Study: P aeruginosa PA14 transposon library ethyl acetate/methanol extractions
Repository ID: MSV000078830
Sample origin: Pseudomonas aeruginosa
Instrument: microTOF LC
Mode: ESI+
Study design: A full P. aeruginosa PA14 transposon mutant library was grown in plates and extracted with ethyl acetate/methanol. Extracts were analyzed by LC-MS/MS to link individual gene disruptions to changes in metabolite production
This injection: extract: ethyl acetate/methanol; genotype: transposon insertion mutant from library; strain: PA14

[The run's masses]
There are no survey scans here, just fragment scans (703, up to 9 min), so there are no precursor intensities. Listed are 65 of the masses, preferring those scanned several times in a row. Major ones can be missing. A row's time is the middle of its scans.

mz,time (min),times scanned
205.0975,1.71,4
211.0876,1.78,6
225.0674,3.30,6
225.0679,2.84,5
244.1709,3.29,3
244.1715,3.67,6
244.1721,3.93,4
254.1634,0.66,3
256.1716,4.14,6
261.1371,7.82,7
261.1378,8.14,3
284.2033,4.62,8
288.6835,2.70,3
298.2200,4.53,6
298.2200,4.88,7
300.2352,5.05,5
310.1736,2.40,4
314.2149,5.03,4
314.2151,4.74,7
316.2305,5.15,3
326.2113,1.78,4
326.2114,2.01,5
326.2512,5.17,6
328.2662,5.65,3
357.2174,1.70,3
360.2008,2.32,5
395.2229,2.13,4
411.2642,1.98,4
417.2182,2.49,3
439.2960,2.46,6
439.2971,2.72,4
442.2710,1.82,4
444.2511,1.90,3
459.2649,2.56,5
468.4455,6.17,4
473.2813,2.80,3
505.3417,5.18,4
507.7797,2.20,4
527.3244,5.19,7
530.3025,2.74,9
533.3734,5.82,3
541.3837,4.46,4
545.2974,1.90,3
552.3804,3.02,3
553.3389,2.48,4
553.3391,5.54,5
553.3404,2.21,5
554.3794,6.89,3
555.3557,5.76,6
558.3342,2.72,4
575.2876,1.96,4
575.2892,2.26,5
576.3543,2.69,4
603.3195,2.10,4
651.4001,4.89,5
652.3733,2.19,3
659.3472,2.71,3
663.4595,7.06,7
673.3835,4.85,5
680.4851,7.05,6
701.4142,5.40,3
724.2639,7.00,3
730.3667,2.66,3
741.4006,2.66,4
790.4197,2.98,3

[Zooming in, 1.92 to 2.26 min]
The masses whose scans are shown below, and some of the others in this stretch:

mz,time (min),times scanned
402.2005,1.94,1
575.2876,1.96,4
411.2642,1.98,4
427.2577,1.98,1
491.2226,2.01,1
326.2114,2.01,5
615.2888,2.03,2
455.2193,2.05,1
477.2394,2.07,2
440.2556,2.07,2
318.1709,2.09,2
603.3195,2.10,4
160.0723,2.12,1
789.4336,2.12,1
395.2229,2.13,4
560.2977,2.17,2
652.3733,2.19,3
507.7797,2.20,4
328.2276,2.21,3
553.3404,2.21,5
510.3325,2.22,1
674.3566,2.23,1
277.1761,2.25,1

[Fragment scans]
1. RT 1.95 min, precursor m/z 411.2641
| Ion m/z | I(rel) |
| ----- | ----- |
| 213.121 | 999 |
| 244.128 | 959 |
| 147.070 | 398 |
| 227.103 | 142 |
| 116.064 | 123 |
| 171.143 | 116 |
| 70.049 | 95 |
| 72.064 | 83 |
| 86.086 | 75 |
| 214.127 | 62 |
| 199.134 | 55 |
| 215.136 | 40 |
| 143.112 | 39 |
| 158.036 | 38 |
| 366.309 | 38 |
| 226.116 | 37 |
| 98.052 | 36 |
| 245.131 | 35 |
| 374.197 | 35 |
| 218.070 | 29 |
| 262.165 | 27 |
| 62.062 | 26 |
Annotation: Tentatively CC(C)C(N)C(=O)NC(C(=O)N1CCCC1C(=O)N1CCCC1C(=O)O)C(C)C or a related isomer (C20H34N4O5, [M+H]+). A better scan would help confirm this. Estimated probability 0.59.
Peak formulas, by exact mass: 199.134 C11H19O3+; 227.103 C10H15N2O4+ (C10H20N2O lost); 244.128 C10H18N3O4+ (C10H17NO lost)

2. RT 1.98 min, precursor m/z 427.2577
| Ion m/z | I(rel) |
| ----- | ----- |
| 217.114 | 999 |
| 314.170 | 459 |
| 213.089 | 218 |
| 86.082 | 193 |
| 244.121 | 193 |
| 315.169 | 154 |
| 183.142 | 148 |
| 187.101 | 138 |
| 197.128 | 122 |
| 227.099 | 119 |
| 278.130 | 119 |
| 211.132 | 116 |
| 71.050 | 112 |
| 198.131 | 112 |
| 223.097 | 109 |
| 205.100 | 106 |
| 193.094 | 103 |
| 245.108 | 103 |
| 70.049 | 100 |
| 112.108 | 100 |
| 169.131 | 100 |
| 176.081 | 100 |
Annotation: Likely formula C20H34N4O6 ([M+H]+, ion C20H35N4O6+). Estimated probability 0.85. Class: Polypeptides. A better scan would help confirm this.
Candidates for C20H34N4O6 [M+H]+, with the chance of each: CCC(C)C(N)C(=O)N1CCCC1C(=O)N1CCCC1C(=O)NC(C(=O)O)C(C)O (in silico) (0.10); CC(C)CC(N)C(=O)N1CCCC1C(=O)N1CCCC1C(=O)NC(C(=O)O)C(C)O (in silico) (0.05); something else (0.85)
Peak formulas, by exact mass: 71.050 C4H7O+; 176.081 C9H10N3O+; 197.128 C10H17N2O2+; 205.100 C16H13+; 211.132 C12H19O3+; 227.099 C5H15N4O6+; 314.170 C14H24N3O5+ (C6H11NO lost)

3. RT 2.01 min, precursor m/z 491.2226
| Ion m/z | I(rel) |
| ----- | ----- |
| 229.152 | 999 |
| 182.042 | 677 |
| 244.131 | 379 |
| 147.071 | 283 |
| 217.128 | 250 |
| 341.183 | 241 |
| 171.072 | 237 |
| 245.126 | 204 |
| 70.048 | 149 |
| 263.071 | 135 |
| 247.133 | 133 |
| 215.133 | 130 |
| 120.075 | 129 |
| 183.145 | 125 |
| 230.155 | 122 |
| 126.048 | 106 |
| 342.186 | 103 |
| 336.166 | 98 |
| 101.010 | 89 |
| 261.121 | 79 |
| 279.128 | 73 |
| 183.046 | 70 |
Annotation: Likely formula C20H34N4O8S ([M+H]+, ion C20H35N4O8S+). Estimated probability 0.85. Class: Polypeptides. A better scan would help confirm this.
Peak formulas, by exact mass: 147.071 C4H11N4S+; 215.133 C9H19N4S+; 247.133 C15H19O3+

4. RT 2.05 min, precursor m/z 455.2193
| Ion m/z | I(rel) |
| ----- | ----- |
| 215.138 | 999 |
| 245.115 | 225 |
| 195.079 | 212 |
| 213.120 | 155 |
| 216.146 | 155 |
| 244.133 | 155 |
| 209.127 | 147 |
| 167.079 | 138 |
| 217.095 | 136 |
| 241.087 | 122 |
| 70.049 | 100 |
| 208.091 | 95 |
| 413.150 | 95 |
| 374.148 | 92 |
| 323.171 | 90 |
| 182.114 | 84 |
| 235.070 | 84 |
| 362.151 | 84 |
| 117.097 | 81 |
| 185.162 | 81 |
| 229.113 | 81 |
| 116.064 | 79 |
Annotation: Likely formula C20H30N4O8 ([M+H]+, ion C20H31N4O8+). A better scan would help confirm this. Estimated probability 0.79.
Candidates for C20H30N4O8 [M+H]+, with the chance of each: CC(C)C(NC(=O)C1CCCN1C(=O)C(CCC(=O)O)NC(=O)C1CCC(=O)N1)C(=O)O (in silico) (0.16); something else (0.84)
Peak formulas, by exact mass: 182.114 C5H16N3O4+; 195.079 C14H11O+; 208.091 C6H14N3O5+; 209.127 C11H17N2O2+; 213.120 C5H17N4O5+; 215.138 C10H19N2O3+; 229.113 C5H17N4O6+; 235.070 C11H11N2O4+; 241.087 C15H13O3+; 244.133 C15H18NO2+

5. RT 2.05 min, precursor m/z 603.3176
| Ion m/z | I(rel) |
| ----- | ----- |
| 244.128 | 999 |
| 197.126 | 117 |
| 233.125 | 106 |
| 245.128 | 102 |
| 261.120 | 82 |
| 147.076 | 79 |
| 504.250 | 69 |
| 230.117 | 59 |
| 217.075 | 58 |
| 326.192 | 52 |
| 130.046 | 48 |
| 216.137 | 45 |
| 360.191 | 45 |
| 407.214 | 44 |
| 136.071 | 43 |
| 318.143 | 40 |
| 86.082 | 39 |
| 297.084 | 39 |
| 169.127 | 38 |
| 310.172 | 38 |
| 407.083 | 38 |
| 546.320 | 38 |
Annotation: Tentatively CC(C)C(N)C(=O)N1CCCC1C(=O)NC(Cc1ccc(O)cc1)C(=O)N1CCCC1C(=O)NC(CCC(N)=O)C(=O)O or a related isomer (C29H42N6O8, [M+H]+). Estimated probability 0.58. Class: Polypeptides. A better scan would help confirm this.
Peak formulas, by exact mass: 136.071 C3H10N3O3+; 147.076 C5H11N2O3+; 217.075 C15H9N2+; 230.117 C14H16NO2+; 233.125 C8H17N4O4+; 245.128 C14H17N2O2+; 261.120 C9H17N4O5+; 504.250 C24H34N5O7+ (C5H9NO lost)

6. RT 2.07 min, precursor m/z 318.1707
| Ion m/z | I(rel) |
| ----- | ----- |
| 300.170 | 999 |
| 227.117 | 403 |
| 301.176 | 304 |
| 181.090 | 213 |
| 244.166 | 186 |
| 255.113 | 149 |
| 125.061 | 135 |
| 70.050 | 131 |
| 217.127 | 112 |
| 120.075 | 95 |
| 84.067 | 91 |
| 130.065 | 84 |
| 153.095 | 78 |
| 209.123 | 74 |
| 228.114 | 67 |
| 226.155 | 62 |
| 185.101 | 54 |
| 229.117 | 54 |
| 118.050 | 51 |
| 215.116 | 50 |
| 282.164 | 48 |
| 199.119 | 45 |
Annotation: Best ion formula, uncertain: C18H24NO4+. A better scan would help confirm this. Some main peaks are unassigned, so the spectrum may be mixed.

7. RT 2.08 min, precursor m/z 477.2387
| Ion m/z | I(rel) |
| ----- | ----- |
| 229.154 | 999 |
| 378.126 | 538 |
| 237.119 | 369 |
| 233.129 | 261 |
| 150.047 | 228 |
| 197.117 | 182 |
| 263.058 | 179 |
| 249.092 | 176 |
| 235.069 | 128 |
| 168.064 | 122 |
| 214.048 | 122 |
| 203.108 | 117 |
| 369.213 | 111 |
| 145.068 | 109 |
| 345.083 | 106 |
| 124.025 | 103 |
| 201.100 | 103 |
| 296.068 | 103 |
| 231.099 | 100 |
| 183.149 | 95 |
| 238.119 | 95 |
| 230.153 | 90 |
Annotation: Likely formula C20H36N4O7S ([M+H]+, ion C20H37N4O7S+). A better scan would help confirm this. Estimated probability 0.86.
Candidates for C20H36N4O7S [M+H]+, with the chance of each: CCC(C)C(NC(=O)C1CCCN1C(=O)C(CCS(C)=O)NC(=O)C(N)C(C)O)C(=O)O (in silico) (0.07); CC(C)CC(NC(=O)C1CCCN1C(=O)C(CCS(C)=O)NC(=O)C(N)C(C)O)C(=O)O (in silico) (0.03); something else (0.90)
Peak formulas, by exact mass: 124.025 C2H6NO5+; 145.068 C7H13OS+; 183.149 C10H19N2O+; 197.117 C11H17O3+; 229.154 C11H21N2O3+; 230.153 C15H20NO+; 238.119 C11H16N3O3+; 263.058 C10H15O6S+

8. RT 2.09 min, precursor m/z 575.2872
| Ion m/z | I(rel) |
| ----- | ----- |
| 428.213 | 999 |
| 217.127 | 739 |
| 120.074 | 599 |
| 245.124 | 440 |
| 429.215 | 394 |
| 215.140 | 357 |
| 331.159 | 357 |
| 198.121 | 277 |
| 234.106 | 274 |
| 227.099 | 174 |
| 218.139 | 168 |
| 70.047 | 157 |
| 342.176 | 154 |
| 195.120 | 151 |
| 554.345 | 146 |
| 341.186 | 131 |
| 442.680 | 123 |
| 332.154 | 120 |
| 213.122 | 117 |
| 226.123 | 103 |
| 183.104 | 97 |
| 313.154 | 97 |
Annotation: Tentatively NC(=O)CCC(NC(=O)C1CCCN1C(=O)C1CCCN1C(=O)C(N)Cc1ccccc1)C(=O)NC(CO)C(=O)O or a related isomer (C27H38N6O8, [M+H]+). Estimated probability 0.70. Class: Polypeptides. A better scan would help confirm this.
Peak formulas, by exact mass: 213.122 C10H17N2O3+; 215.140 C10H19N2O3+; 217.127 C8H17N4O3+; 226.123 C15H16NO+; 227.099 C5H15N4O6+; 245.124 C9H17N4O4+; 332.154 C12H22N5O6+; 342.176 C14H24N5O5+

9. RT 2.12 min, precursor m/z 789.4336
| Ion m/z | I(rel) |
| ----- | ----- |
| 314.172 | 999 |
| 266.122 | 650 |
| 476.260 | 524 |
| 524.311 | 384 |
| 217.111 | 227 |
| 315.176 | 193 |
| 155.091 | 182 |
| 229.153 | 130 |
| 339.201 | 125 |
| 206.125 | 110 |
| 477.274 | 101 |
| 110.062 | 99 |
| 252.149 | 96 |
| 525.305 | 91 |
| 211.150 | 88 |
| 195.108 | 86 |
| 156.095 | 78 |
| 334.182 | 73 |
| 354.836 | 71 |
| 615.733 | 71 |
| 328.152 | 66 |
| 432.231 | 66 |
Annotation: Best ion formula, uncertain: C36H57N10O10+. A better scan would help confirm this. Estimated probability 0.73.
Peak formulas, by exact mass: 206.125 C6H16N5O3+; 252.149 C16H18N3+

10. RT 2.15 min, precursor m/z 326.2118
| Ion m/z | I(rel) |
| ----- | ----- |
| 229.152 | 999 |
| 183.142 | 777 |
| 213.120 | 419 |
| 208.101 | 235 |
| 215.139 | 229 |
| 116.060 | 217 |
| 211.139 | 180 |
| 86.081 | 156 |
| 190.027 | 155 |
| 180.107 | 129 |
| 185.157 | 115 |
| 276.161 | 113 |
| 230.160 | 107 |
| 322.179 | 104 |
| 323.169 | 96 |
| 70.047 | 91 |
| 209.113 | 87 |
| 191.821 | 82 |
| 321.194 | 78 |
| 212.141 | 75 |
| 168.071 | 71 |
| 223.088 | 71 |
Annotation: Best ion formula, uncertain: C16H28N3O4+. A better scan would help confirm this.

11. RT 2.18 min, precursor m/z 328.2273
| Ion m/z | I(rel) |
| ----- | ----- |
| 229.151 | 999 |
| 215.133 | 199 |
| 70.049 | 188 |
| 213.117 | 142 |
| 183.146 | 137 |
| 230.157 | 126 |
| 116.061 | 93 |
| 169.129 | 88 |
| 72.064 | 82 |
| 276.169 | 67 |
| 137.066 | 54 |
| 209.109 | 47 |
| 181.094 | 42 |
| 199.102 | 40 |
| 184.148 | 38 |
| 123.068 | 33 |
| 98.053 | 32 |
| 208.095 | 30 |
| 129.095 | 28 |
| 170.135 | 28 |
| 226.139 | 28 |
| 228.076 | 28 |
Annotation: Best ion formula, uncertain: C16H30N3O4+. A better scan would help confirm this. Some main peaks are unassigned, so the spectrum may be mixed.

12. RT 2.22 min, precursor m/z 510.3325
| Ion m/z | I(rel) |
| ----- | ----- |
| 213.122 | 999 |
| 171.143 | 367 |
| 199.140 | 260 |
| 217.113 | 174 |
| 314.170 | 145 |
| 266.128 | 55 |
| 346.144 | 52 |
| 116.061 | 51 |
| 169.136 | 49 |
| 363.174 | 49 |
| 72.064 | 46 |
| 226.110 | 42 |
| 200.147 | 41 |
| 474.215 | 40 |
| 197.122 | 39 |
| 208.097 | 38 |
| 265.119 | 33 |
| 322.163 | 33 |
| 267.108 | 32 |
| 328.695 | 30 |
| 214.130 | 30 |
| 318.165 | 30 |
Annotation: Tentatively CC(C)C(N)C(=O)NC(C(=O)NC(C(=O)N1CCCC1C(=O)N1CCCC1C(=O)O)C(C)C)C(C)C or a related isomer (C25H43N5O6, [M+H]+). Estimated probability 0.66. Class: Polypeptides. A better scan would help confirm this.
Peak formulas, by exact mass: 314.170 C14H24N3O5+ (C11H20N2O lost)

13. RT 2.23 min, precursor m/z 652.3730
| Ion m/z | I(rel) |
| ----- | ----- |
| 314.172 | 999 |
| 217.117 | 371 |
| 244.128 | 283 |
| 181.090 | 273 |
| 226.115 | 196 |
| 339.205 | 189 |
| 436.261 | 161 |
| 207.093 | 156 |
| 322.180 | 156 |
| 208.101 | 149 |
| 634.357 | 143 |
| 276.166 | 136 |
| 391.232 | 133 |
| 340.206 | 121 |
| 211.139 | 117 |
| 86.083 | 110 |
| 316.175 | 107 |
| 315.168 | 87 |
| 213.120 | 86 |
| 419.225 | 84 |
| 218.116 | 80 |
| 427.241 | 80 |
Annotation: Likely formula C30H49N7O9 ([M+H]+, ion C30H50N7O9+). Estimated probability 0.82. Class: Polypeptides. A better scan would help confirm this.
Candidates for C30H49N7O9 [M+H]+, with the chance of each: CC(C)CC(NC(=O)C1CCCN1C(=O)C(N)CCC(N)=O)C(=O)N1CCCC1C(=O)N1CCCC1C(=O)NC(C(=O)O)C(C)O (in silico) (0.11); something else (0.89)
Peak formulas, by exact mass: 207.093 C14H11N2+; 213.120 C5H17N4O5+; 226.115 C5H16N5O5+; 276.166 C10H22N5O4+; 634.357 C30H48N7O8+ (H2O lost)

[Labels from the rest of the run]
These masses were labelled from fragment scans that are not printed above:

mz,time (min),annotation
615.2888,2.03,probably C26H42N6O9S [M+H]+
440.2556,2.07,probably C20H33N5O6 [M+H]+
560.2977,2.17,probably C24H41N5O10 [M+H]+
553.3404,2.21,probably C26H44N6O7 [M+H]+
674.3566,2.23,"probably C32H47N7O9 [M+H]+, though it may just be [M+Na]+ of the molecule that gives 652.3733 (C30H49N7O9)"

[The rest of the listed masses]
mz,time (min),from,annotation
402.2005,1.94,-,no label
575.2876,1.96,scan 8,"tentatively NC(=O)CCC(NC(=O)C1CCCN1C(=O)C1CCCN1C(=O)C(N)Cc1ccccc1)C(=O)NC(CO)C(=O)O or an isomer, C27H38N6O8 [M+H]+"
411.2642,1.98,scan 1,"tentatively CC(C)C(N)C(=O)NC(C(=O)N1CCCC1C(=O)N1CCCC1C(=O)O)C(C)C or an isomer, C20H34N4O5 [M+H]+"
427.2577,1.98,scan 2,probably C20H34N4O6 [M+H]+
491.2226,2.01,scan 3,probably C20H34N4O8S [M+H]+
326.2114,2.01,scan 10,tentatively C16H28N3O4+
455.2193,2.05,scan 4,probably C20H30N4O8 [M+H]+
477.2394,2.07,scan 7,probably C20H36N4O7S [M+H]+
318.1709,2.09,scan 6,tentatively C18H24NO4+ (the spectrum may be mixed)
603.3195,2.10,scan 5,"tentatively CC(C)C(N)C(=O)N1CCCC1C(=O)NC(Cc1ccc(O)cc1)C(=O)N1CCCC1C(=O)NC(CCC(N)=O)C(=O)O or an isomer, C29H42N6O8 [M+H]+"
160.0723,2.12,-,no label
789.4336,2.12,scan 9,tentatively C36H57N10O10+
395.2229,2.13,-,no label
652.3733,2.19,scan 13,probably C30H49N7O9 [M+H]+
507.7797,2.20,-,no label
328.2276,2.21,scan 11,tentatively C16H30N3O4+ (the spectrum may be mixed)
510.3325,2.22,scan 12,"tentatively CC(C)C(N)C(=O)NC(C(=O)NC(C(=O)N1CCCC1C(=O)N1CCCC1C(=O)O)C(C)C)C(C)C or an isomer, C25H43N5O6 [M+H]+"
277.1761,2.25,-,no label